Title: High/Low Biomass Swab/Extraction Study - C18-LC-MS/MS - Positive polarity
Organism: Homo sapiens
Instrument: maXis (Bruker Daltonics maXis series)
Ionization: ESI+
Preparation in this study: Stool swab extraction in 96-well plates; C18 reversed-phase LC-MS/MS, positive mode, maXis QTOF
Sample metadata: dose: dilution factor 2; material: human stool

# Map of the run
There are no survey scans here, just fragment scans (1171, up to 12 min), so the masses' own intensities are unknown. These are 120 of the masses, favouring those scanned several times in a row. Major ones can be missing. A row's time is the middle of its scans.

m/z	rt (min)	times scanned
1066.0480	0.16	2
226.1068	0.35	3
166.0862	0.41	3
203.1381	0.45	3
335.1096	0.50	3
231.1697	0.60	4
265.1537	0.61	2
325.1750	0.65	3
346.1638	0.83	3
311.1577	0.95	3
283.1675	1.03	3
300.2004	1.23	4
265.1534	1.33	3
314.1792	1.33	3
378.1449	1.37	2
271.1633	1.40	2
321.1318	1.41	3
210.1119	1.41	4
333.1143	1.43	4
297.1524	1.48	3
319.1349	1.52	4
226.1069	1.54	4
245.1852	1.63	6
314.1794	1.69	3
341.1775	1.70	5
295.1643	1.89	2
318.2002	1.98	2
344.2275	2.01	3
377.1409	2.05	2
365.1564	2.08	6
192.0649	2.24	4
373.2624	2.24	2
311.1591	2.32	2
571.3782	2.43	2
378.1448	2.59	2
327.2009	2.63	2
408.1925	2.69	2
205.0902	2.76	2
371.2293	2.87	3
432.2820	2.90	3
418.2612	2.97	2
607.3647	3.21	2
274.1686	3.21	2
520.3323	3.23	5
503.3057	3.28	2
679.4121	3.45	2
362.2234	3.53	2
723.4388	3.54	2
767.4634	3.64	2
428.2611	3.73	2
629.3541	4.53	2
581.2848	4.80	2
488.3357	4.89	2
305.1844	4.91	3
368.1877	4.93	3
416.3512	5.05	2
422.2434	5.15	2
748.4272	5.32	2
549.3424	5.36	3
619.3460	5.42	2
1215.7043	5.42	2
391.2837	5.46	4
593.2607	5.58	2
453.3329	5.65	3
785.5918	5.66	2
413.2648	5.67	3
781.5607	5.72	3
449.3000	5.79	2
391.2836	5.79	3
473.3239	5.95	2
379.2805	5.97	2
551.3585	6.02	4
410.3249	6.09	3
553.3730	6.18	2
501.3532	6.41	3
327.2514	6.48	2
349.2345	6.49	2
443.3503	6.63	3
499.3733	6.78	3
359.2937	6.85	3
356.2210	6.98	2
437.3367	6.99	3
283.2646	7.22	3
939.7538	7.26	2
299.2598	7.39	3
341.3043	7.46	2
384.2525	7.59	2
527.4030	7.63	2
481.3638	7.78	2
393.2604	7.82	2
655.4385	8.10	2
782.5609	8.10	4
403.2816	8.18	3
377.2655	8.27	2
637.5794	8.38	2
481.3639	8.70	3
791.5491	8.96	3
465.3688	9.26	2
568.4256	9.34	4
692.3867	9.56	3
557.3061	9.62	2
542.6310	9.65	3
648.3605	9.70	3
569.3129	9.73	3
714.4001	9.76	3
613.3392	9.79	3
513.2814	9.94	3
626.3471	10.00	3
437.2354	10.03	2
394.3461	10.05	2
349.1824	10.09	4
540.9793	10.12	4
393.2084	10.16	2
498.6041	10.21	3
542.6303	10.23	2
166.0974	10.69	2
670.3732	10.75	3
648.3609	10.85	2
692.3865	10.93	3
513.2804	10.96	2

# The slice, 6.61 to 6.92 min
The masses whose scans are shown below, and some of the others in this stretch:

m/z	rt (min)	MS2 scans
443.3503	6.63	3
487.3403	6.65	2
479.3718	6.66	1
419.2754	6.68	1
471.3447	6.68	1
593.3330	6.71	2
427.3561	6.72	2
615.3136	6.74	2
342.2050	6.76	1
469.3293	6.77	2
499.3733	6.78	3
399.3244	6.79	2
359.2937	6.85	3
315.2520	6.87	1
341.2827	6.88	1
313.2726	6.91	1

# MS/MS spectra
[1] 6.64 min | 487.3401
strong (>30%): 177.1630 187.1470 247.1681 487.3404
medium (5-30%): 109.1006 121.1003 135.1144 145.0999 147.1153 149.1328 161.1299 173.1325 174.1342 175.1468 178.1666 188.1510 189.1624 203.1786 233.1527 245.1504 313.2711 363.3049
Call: Ion C30H47O5+, likely [M+H]+ of C30H46O5; structure open.
Assigned peaks:
- 487.3404 = C30H47O5+ (precursor)
- 363.3049 = C27H39+
- 313.2711 = C19H37O3+
- 247.1681 = C16H23O2+
- 233.1527 = C15H21O2+
- 203.1786 = C15H23+
- 189.1624 = C14H21+
- 187.1470 = C14H19+
- 177.1630 = C13H21+
- 175.1468 = C13H19+
- 173.1325 = C13H17+
- 149.1328 = C11H17+
- 147.1153 = C11H15+
- 145.0999 = C11H13+
- 121.1003 = C9H13+
- 109.1006 = C8H13+

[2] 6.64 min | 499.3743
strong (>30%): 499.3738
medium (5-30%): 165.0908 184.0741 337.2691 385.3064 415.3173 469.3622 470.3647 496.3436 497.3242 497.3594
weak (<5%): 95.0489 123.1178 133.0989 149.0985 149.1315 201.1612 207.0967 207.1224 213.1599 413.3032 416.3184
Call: Mass differences fit CH2O to 469.3622. Fragments with one fitting formula: 165.0908 C10H13O2+, 149.1315 C11H17+, 95.0489 C6H7O+.

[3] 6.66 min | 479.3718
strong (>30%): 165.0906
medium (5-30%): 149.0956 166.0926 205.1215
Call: Ion formula C29H51O5+; adduct and structure open. Class: Prenol lipids.
Assigned peaks:
- 205.1215 = C13H17O2+
- 165.0906 = C10H13O2+
- 149.0956 = C10H13O+

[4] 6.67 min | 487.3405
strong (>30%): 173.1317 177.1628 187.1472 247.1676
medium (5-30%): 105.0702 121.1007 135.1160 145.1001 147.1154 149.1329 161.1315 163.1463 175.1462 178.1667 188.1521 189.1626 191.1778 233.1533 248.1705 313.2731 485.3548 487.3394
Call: Ion C30H47O5+, likely [M+H]+ of C30H46O5; structure open.
Assigned peaks:
- 487.3394 = C30H47O5+ (precursor)
- 313.2731 = C19H37O3+
- 247.1676 = C16H23O2+
- 233.1533 = C15H21O2+
- 191.1778 = C14H23+
- 189.1626 = C14H21+
- 187.1472 = C14H19+
- 177.1628 = C13H21+
- 173.1317 = C13H17+
- 161.1315 = C12H17+
- 149.1329 = C11H17+
- 147.1154 = C11H15+
- 145.1001 = C11H13+
- 135.1160 = C10H15+
- 121.1007 = C9H13+
- 105.0702 = C8H9+

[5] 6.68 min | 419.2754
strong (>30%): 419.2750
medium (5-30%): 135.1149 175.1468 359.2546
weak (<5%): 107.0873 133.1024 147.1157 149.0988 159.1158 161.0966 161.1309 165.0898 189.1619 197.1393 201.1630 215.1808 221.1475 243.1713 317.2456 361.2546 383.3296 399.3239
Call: Ion formula C23H40NaO5+; adduct and structure open.

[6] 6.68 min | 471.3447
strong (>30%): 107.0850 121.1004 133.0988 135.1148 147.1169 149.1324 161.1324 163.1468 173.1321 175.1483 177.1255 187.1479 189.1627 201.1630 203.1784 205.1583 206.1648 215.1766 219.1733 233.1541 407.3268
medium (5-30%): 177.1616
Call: Ion C30H47O4+, likely [M+H]+ of C30H46O4; structure open. Class: Prenol lipids.
Assigned peaks:
- 219.1733 = C15H23O+
- 206.1648 = C14H22O+•
- 205.1583 = C14H21O+
- 203.1784 = C15H23+
- 201.1630 = C15H21+
- 189.1627 = C14H21+
- 187.1479 = C14H19+
- 175.1483 = C13H19+
- 173.1321 = C13H17+
- 163.1468 = C12H19+
- 161.1324 = C12H17+
- 149.1324 = C11H17+
- 147.1169 = C11H15+
- 121.1004 = C9H13+
- 107.0850 = C8H11+
Ranked candidates:
- CC1(C)CCC2(C(=O)O)CCC3(C)C(=CCC4C5(C)CCC(=O)C(C)(CO)C5CCC43C)C2C1 as [M+H]+, p=0.07
- C=C(C)C1CCC2(C(=O)O)CCC3(C)C(CCC4C5(C)CCC(=O)C(C)(C)C5C(O)CC43C)C12 as [M+H]+, p=0.07
- Asiatic Acid, CC1CCC2(C(=O)O)CCC3(C)C(=CCC4C5(C)CC(O)C(O)C(C)(CO)C5CCC43C)C2C1C as [M+H-H2O]+, p=0.03
- none of these, p=0.83

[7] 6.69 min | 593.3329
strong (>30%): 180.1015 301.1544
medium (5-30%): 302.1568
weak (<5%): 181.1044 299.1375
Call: Ion formula C33H45N4O6+; adduct and structure open.
Assigned peaks:
- 301.1544 = C17H21N2O3+
- 299.1375 = C17H19N2O3+
- 180.1015 = C10H14NO2+

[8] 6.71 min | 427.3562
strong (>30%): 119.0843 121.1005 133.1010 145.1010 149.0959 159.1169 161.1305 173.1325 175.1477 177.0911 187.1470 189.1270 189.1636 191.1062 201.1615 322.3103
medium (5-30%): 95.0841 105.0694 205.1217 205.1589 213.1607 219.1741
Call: Ion C29H47O2+, likely [M+H]+ of C29H46O2; structure open.
Assigned peaks:
- 219.1741 = C15H23O+
- 205.1589 = C14H21O+
- 205.1217 = C13H17O2+
- 191.1062 = C12H15O2+
- 189.1636 = C14H21+
- 189.1270 = C13H17O+
- 187.1470 = C14H19+
- 177.0911 = C11H13O2+
- 175.1477 = C13H19+
- 173.1325 = C13H17+
- 159.1169 = C12H15+
- 149.0959 = C10H13O+
- 145.1010 = C11H13+
- 133.1010 = C10H13+
- 121.1005 = C9H13+
- 119.0843 = C9H11+
- 105.0694 = C8H9+

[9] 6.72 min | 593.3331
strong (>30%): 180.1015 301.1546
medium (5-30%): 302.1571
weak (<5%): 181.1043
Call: Ion formula C33H45N4O6+; adduct and structure open.
Assigned peaks:
- 301.1546 = C17H21N2O3+
- 180.1015 = C10H14NO2+

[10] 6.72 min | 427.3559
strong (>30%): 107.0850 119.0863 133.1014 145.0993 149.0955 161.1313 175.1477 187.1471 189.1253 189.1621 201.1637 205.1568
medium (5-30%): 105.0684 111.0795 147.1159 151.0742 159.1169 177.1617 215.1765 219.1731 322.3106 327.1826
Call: Ion C29H47O2+, likely [M+H]+ of C29H46O2; structure open.
Assigned peaks:
- 219.1731 = C15H23O+
- 201.1637 = C15H21+
- 189.1621 = C14H21+
- 187.1471 = C14H19+
- 175.1477 = C13H19+
- 161.1313 = C12H17+
- 159.1169 = C12H15+
- 151.0742 = C9H11O2+
- 149.0955 = C10H13O+
- 147.1159 = C11H15+
- 133.1014 = C10H13+
- 111.0795 = C7H11O+
- 107.0850 = C8H11+

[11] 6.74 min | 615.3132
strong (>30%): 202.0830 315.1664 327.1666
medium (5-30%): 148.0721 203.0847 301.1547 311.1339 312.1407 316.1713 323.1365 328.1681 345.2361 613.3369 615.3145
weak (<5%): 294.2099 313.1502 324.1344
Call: Ion C33H44N4NaO6+, likely [M+Na]+ of C33H44N4O6; structure open.
Assigned peaks:
- 615.3145 = C33H44N4NaO6+ (precursor)
- 312.1407 = C13H23NNaO6+
- 311.1339 = C13H19N4O5+
- 202.0830 = C10H13NNaO2+
Ranked candidates for C33H44N4O6 [M+Na]+:
- C=CC1=C(C)C(Cc2[nH]c(CC3=C(CCC(=O)O)C(C)C(=CC4NC(=O)C(C)C4CC)N3)c(CCC(=O)O)c2C)NC1=O, p=0.14
- none of these, p=0.86

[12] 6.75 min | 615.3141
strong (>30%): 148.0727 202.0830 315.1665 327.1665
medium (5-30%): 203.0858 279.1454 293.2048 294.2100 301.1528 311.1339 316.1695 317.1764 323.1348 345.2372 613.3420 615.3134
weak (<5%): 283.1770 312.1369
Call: Ion C33H44N4NaO6+, likely [M+Na]+ of C33H44N4O6; structure open.
Assigned peaks:
- 615.3134 = C33H44N4NaO6+ (precursor)
- 311.1339 = C13H19N4O5+
- 301.1528 = C17H21N2O3+
- 293.2048 = C13H29N2O5+
- 283.1770 = C16H24N2NaO+
- 202.0830 = C10H13NNaO2+
- 148.0727 = C7H11NNaO+
Ranked candidates for C33H44N4O6 [M+Na]+:
- C=CC1=C(C)C(Cc2[nH]c(CC3=C(CCC(=O)O)C(C)C(=CC4NC(=O)C(C)C4CC)N3)c(CCC(=O)O)c2C)NC1=O, p=0.14
- none of these, p=0.86

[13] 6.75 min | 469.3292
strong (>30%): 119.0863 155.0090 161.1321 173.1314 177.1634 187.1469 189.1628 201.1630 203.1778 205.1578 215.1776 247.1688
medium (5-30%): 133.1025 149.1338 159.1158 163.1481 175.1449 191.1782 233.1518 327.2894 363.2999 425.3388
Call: Tentative composition C30H45O4+.
Assigned peaks:
- 425.3388 = C29H45O2+ (loss of CO2)
- 327.2894 = C20H39O3+
- 247.1688 = C16H23O2+
- 233.1518 = C15H21O2+
- 205.1578 = C14H21O+
- 203.1778 = C15H23+
- 201.1630 = C15H21+
- 191.1782 = C14H23+
- 189.1628 = C14H21+
- 187.1469 = C14H19+
- 177.1634 = C13H21+
- 173.1314 = C13H17+
- 163.1481 = C12H19+
- 161.1321 = C12H17+
- 159.1158 = C12H15+

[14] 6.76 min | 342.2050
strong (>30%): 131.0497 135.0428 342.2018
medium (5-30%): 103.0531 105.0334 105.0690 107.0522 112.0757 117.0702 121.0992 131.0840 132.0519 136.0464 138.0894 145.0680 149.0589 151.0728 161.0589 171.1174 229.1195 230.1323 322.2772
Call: Ion formula C21H28NO3+; adduct and structure open.

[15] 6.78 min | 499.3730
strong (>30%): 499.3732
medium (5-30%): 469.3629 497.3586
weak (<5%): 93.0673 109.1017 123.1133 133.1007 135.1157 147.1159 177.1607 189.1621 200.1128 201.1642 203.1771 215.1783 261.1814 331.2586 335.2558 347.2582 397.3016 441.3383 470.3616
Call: Tentative composition C30H52NaO4+. This scan alone may not settle the call.
Assigned peaks:
- 499.3732 = C30H52NaO4+ (precursor)
- 469.3629 = C29H50NaO3+ (loss of CH2O)
- 347.2582 = C22H35O3+
- 331.2586 = C20H36NaO2+
- 261.1814 = C15H26NaO2+
- 215.1783 = C16H23+
- 147.1159 = C11H15+
- 135.1157 = C10H15+
- 133.1007 = C10H13+
- 109.1017 = C8H13+
Ranked candidates for C30H52O4 [M+Na]+:
- Protopanaxatriol, CC(C)=CCCC(C)(O)C1CCC2(C)C1C(O)CC1C3(C)CCC(O)C(C)(C)C3C(O)CC12C, p=0.19
- Panaxatriol, CC1(C)CCCC(C)(C2CCC3(C)C2C(O)CC2C4(C)CCC(O)C(C)(C)C4C(O)CC23C)O1, p=0.04
- none of these, p=0.77

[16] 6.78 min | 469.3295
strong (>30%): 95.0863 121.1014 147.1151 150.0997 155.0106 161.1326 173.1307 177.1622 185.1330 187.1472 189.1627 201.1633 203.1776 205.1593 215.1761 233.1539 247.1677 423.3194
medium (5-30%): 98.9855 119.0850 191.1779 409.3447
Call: Ion formula C30H45O4+; adduct and structure open. This scan alone may not settle the call.

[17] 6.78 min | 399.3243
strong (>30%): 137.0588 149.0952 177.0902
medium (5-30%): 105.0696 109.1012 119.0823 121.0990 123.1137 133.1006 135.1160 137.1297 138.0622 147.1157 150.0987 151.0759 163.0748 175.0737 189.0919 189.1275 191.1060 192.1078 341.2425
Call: Tentative composition C27H43O2+.
Assigned peaks:
- 191.1060 = C12H15O2+
- 189.1275 = C13H17O+
- 177.0902 = C11H13O2+
- 163.0748 = C10H11O2+
- 149.0952 = C10H13O+
- 147.1157 = C11H15+
- 137.0588 = C8H9O2+
- 135.1160 = C10H15+
- 133.1006 = C10H13+
- 109.1012 = C8H13+
- 105.0696 = C8H9+
Ranked candidates for C27H42O2 [M+H]+:
- CC(=CCCC1(C)CCc2cc(O)cc(C)c2O1)CCC=C(C)CCCC(C)C, p=0.15
- CC(C)=CCCC(C)=CCCC(C)CCCC1(C)CCc2cc(O)cc(C)c2O1, p=0.09
- none of these, p=0.76

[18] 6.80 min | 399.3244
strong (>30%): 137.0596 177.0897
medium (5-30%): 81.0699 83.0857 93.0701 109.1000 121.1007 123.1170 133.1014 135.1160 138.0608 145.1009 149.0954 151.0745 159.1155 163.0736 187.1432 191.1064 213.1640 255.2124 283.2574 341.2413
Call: Ion formula C27H43O2+; adduct and structure open. Class: Prenol lipids.
Assigned peaks:
- 213.1640 = C16H21+
- 191.1064 = C12H15O2+
- 177.0897 = C11H13O2+
- 159.1155 = C12H15+
- 151.0745 = C9H11O2+
- 149.0954 = C10H13O+
- 145.1009 = C11H13+
- 137.0596 = C8H9O2+
- 135.1160 = C10H15+
- 133.1014 = C10H13+
- 123.1170 = C9H15+
- 121.1007 = C9H13+
- 109.1000 = C8H13+
- 93.0701 = C7H9+
- 83.0857 = C6H11+
- 81.0699 = C6H9+

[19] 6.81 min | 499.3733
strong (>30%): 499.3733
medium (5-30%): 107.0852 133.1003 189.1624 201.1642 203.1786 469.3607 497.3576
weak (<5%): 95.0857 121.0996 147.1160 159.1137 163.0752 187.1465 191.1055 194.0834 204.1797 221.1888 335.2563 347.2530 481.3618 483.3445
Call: Tentative composition C30H52NaO4+. This scan alone may not settle the call.
Assigned peaks:
- 499.3733 = C30H52NaO4+ (precursor)
- 483.3445 = C29H48NaO4+ (loss of CH4)
- 481.3618 = C30H50NaO3+ (loss of H2O)
- 347.2530 = C20H36NaO3+
- 335.2563 = C21H35O3+
- 221.1888 = C15H25O+
- 203.1786 = C15H23+
- 191.1055 = C12H15O2+
- 189.1624 = C14H21+
- 187.1465 = C14H19+
- 163.0752 = C10H11O2+
- 147.1160 = C11H15+
- 133.1003 = C10H13+
- 107.0852 = C8H11+
- 95.0857 = C7H11+
Ranked candidates for C30H52O4 [M+Na]+:
- Protopanaxatriol, CC(C)=CCCC(C)(O)C1CCC2(C)C1C(O)CC1C3(C)CCC(O)C(C)(C)C3C(O)CC12C, p=0.19
- Panaxatriol, CC1(C)CCCC(C)(C2CCC3(C)C2C(O)CC2C4(C)CCC(O)C(C)(C)C4C(O)CC23C)O1, p=0.04
- none of these, p=0.77

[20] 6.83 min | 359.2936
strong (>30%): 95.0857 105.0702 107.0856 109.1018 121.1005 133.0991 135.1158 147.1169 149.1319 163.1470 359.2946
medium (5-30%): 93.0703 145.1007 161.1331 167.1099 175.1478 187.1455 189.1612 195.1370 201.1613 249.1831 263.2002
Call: [M+H-H2O]+ of C24H40O3; best candidate, uncertain: Lithocholic acid, CC(CCC(=O)O)C1CCC2C3CCC4CC(O)CCC4(C)C3CCC12C.
Assigned peaks:
- 359.2946 = C24H39O2+ (precursor)
- 263.2002 = C17H27O2+ (loss of C7H12)
- 249.1831 = C16H25O2+
- 195.1370 = C12H19O2+
- 175.1478 = C13H19+
- 163.1470 = C12H19+
- 149.1319 = C11H17+
- 147.1169 = C11H15+
- 145.1007 = C11H13+
- 135.1158 = C10H15+
- 121.1005 = C9H13+
- 107.0856 = C8H11+
- 105.0702 = C8H9+
- 95.0857 = C7H11+
- 93.0703 = C7H9+
Ranked candidates for C24H40O3 [M+H-H2O]+:
- Lithocholic acid, CC(CCC(=O)O)C1CCC2C3CCC4CC(O)CCC4(C)C3CCC12C, p=0.59
- CC(CCC(=O)O)C1CCC2C3CCC4CCCC(O)C4(C)C3CCC12C, p=0.04
- 7alpha-Hydroxy-5beta-cholan-24-oic Acid, CC(CCC(=O)O)C1CCC2C3C(O)CC4CCCCC4(C)C3CCC12C, p=0.03
- none of these, p=0.34

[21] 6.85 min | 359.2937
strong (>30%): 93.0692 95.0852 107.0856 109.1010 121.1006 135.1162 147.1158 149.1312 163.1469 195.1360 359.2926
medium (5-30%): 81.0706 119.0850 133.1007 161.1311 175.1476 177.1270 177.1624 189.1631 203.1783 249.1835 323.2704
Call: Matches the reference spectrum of Lithocholic acid. Formula C24H40O3, ion [M+H-H2O]+, structure C1(C(C)CCC(=O)O)CCC2C3CCC4CC(O)CCC4(C)C3CCC12C.
Assigned peaks:
- 359.2926 = C24H39O2+ (precursor)
- 249.1835 = C16H25O2+
- 203.1783 = C15H23+
- 189.1631 = C14H21+
- 177.1624 = C13H21+
- 177.1270 = C12H17O+
- 175.1476 = C13H19+
- 163.1469 = C12H19+
- 161.1311 = C12H17+
- 149.1312 = C11H17+
- 147.1158 = C11H15+
- 135.1162 = C10H15+
- 133.1007 = C10H13+
- 121.1006 = C9H13+
- 119.0850 = C9H11+
- 109.1010 = C8H13+
- 107.0856 = C8H11+
- 95.0852 = C7H11+

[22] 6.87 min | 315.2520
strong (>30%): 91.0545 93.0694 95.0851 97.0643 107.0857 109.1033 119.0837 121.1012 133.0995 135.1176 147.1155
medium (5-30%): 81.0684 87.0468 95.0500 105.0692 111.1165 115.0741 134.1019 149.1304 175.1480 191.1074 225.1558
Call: Ion formula C18H35O4+; adduct and structure open.

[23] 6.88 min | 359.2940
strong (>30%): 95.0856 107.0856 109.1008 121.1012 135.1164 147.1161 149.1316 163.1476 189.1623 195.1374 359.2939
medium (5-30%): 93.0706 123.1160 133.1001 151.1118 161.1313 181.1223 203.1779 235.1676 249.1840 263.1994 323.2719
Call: C24H40O3, seen as [M+H-H2O]+. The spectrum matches Lithocholic acid, CC(CCC(=O)O)C1CCC2C3CCC4CC(O)CCC4(C)C3CCC12C (MSI level 2).
Assigned peaks:
- 359.2939 = C24H39O2+ (precursor)
- 323.2719 = C24H35+ (loss of 2 H2O)
- 263.1994 = C17H27O2+ (loss of C7H12)
- 249.1840 = C16H25O2+
- 235.1676 = C15H23O2+
- 203.1779 = C15H23+
- 195.1374 = C12H19O2+
- 189.1623 = C14H21+
- 181.1223 = C11H17O2+
- 163.1476 = C12H19+
- 161.1313 = C12H17+
- 151.1118 = C10H15O+
- 149.1316 = C11H17+
- 147.1161 = C11H15+
- 135.1164 = C10H15+
- 133.1001 = C10H13+
- 123.1160 = C9H15+
- 121.1012 = C9H13+
- 109.1008 = C8H13+
- 107.0856 = C8H11+
- 95.0856 = C7H11+

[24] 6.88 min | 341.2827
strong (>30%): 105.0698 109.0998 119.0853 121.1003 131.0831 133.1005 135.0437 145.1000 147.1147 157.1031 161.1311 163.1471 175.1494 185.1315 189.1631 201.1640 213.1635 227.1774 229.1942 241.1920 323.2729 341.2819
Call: Elutes with scan 21, and together they fit one molecule, C24H40O3, as [M+H-H2O]+ there and [M+H-2H2O]+ here. The ion is then C24H37O+.
Assigned peaks:
- 341.2819 = C24H37O+ (precursor)
- 323.2729 = C24H35+ (loss of H2O)
- 229.1942 = C17H25+
- 213.1635 = C16H21+
- 201.1640 = C15H21+
- 189.1631 = C14H21+
- 185.1315 = C14H17+
- 163.1471 = C12H19+
- 161.1311 = C12H17+
- 145.1000 = C11H13+
- 133.1005 = C10H13+
- 121.1003 = C9H13+
- 119.0853 = C9H11+
- 109.0998 = C8H13+
- 105.0698 = C8H9+

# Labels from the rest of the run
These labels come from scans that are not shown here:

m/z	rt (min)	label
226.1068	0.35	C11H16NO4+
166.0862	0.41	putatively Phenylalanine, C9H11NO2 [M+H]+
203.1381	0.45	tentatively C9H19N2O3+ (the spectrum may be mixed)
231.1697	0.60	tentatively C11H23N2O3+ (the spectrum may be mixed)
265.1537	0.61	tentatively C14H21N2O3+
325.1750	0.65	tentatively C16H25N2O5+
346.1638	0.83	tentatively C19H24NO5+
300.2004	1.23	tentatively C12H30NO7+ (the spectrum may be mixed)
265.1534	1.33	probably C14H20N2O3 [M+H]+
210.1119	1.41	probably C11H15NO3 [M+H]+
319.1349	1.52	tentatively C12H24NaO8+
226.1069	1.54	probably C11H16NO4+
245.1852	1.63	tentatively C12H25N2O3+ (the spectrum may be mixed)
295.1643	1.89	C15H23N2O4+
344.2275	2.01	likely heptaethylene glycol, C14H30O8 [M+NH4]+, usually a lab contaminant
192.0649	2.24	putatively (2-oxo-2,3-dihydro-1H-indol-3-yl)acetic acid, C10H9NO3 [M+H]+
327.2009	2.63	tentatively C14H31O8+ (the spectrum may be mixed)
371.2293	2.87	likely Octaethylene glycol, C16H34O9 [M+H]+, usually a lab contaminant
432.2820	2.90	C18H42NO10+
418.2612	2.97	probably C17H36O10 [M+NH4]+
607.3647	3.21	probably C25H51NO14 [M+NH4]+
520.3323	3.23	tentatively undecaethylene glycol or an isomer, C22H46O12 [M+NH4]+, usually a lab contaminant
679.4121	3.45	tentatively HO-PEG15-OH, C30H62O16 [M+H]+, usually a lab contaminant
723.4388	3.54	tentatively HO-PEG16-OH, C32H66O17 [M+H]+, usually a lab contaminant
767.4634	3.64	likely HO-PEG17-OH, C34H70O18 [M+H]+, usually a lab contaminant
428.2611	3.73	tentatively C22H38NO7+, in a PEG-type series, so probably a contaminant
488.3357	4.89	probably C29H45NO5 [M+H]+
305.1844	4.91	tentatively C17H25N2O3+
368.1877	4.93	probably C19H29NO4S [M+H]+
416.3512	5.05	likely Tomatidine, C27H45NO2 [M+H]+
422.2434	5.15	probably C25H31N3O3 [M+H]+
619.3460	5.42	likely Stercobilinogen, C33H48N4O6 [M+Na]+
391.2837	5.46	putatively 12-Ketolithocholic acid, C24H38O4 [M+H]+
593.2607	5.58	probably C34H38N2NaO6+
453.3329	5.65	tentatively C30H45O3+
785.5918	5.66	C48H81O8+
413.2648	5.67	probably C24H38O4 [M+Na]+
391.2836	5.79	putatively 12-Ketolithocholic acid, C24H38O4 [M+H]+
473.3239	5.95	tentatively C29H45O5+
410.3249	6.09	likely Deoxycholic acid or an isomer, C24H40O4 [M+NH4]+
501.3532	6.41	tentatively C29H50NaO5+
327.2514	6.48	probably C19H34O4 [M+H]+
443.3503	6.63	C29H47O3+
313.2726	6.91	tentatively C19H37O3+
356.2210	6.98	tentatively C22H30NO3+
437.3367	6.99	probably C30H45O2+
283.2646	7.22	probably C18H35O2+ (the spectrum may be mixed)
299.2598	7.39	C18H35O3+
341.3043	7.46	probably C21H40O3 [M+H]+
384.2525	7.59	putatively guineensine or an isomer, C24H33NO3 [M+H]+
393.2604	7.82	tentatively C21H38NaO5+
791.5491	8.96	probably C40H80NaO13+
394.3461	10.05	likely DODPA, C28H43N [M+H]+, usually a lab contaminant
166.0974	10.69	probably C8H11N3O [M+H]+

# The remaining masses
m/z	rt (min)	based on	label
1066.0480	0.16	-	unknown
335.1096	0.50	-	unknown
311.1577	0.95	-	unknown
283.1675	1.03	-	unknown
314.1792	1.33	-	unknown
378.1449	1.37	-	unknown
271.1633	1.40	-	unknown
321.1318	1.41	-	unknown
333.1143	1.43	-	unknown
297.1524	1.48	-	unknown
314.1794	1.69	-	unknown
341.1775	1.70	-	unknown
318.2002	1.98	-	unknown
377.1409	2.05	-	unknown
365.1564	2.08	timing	probably [M+K]+ of the molecule that gives 344.2275 (likely heptaethylene glycol), usually a lab contaminant
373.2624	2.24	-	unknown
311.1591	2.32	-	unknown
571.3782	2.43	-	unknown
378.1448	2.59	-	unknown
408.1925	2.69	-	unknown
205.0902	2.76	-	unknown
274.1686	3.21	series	likely a PEG-type polymer or detergent, in a series 44.026 Da apart in neutral mass
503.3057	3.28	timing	probably [M+H]+ of the molecule that gives 520.3323 (tentatively undecaethylene glycol or an isomer), usually a lab contaminant
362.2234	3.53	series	likely a PEG-type polymer or detergent, in a series 44.026 Da apart in neutral mass
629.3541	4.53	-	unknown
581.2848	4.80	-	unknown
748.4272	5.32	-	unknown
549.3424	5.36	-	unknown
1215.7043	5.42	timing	probably [2M+Na]+ of the molecule that gives 619.3460 (likely Stercobilinogen)
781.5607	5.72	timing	probably [2M+H]+ of the molecule that gives 391.2836 (putatively 12-Ketolithocholic acid)
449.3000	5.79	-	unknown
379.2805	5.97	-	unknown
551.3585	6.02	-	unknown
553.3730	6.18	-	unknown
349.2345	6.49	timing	probably [M+Na]+ of the molecule that gives 327.2514 (C19H34O4)
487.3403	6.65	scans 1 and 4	probably C30H46O5 [M+H]+
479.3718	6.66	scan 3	C29H51O5+
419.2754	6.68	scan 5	probably C23H40NaO5+
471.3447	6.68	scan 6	probably C30H46O4 [M+H]+
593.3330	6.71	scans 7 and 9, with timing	probably [M+H]+ of the molecule that gives 615.3136 (C33H44N4O6)
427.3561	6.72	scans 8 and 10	probably C29H46O2 [M+H]+
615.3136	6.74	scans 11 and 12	probably C33H44N4O6 [M+Na]+
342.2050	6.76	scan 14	probably C21H28NO3+
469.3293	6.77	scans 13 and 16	tentatively C30H45O4+
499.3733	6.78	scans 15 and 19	tentatively C30H52NaO4+
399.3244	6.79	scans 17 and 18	tentatively C27H43O2+
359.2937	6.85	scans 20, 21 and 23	putatively Lithocholic acid, C24H40O3 [M+H-H2O]+
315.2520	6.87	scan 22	probably C18H35O4+
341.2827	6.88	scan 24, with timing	probably [M+H-2H2O]+ of the molecule that gives 359.2937 (putatively Lithocholic acid)
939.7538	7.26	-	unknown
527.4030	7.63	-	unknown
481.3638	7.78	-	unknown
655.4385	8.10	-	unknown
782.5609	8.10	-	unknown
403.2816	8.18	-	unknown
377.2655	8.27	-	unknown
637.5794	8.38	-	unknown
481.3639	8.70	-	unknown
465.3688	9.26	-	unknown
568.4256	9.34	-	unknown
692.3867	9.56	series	likely a PEG-type polymer or detergent, in a series 44.026 Da apart in neutral mass
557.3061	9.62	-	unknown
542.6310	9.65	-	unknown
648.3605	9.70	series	likely a PEG-type polymer or detergent, in a series 44.026 Da apart in neutral mass
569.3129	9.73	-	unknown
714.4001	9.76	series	likely a PEG-type polymer or detergent, in a series 44.026 Da apart in neutral mass
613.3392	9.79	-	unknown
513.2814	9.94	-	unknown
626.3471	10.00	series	likely a PEG-type polymer or detergent, in a series 44.026 Da apart in neutral mass
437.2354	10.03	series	likely a PEG-type polymer or detergent, in a series 44.026 Da apart in neutral mass
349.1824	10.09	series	likely a PEG-type polymer or detergent, in a series 44.026 Da apart in neutral mass
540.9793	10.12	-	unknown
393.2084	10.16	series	likely a PEG-type polymer or detergent, in a series 44.026 Da apart in neutral mass
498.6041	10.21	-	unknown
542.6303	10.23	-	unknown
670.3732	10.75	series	likely a PEG-type polymer or detergent, in a series 44.026 Da apart in neutral mass
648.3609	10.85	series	likely a PEG-type polymer or detergent, in a series 44.026 Da apart in neutral mass
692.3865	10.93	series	likely a PEG-type polymer or detergent, in a series 44.026 Da apart in neutral mass
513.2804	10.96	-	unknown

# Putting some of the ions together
- At 2.01 min, 2 masses probably come from one molecule, likely heptaethylene glycol (C14H30O8), usually a lab contaminant: 344.2275 [M+NH4]+ and 365.1564 [M+K]+.
- At 3.23 min, 2 masses probably come from one molecule, tentatively undecaethylene glycol or an isomer (C22H46O12), usually a lab contaminant: 520.3323 [M+NH4]+ and 503.3057 [M+H]+.
- At 5.42 min, 2 masses probably come from one molecule, likely Stercobilinogen (C33H48N4O6): 619.3460 [M+Na]+ and 1215.7043 [2M+Na]+.
- At 5.79 min, 2 masses probably come from one molecule, putatively 12-Ketolithocholic acid (C24H38O4): 391.2836 [M+H]+ and 781.5607 [2M+H]+.
- At 6.48 min, 2 masses probably come from one molecule, C19H34O4: 327.2514 [M+H]+ and 349.2345 [M+Na]+.
- At 6.74 min, 2 masses probably come from one molecule, C33H44N4O6: 615.3136 [M+Na]+ and 593.3330 [M+H]+.
- At 6.85 min, 2 masses probably come from one molecule, putatively Lithocholic acid (C24H40O3): 359.2937 [M+H-H2O]+ and 341.2827 [M+H-2H2O]+.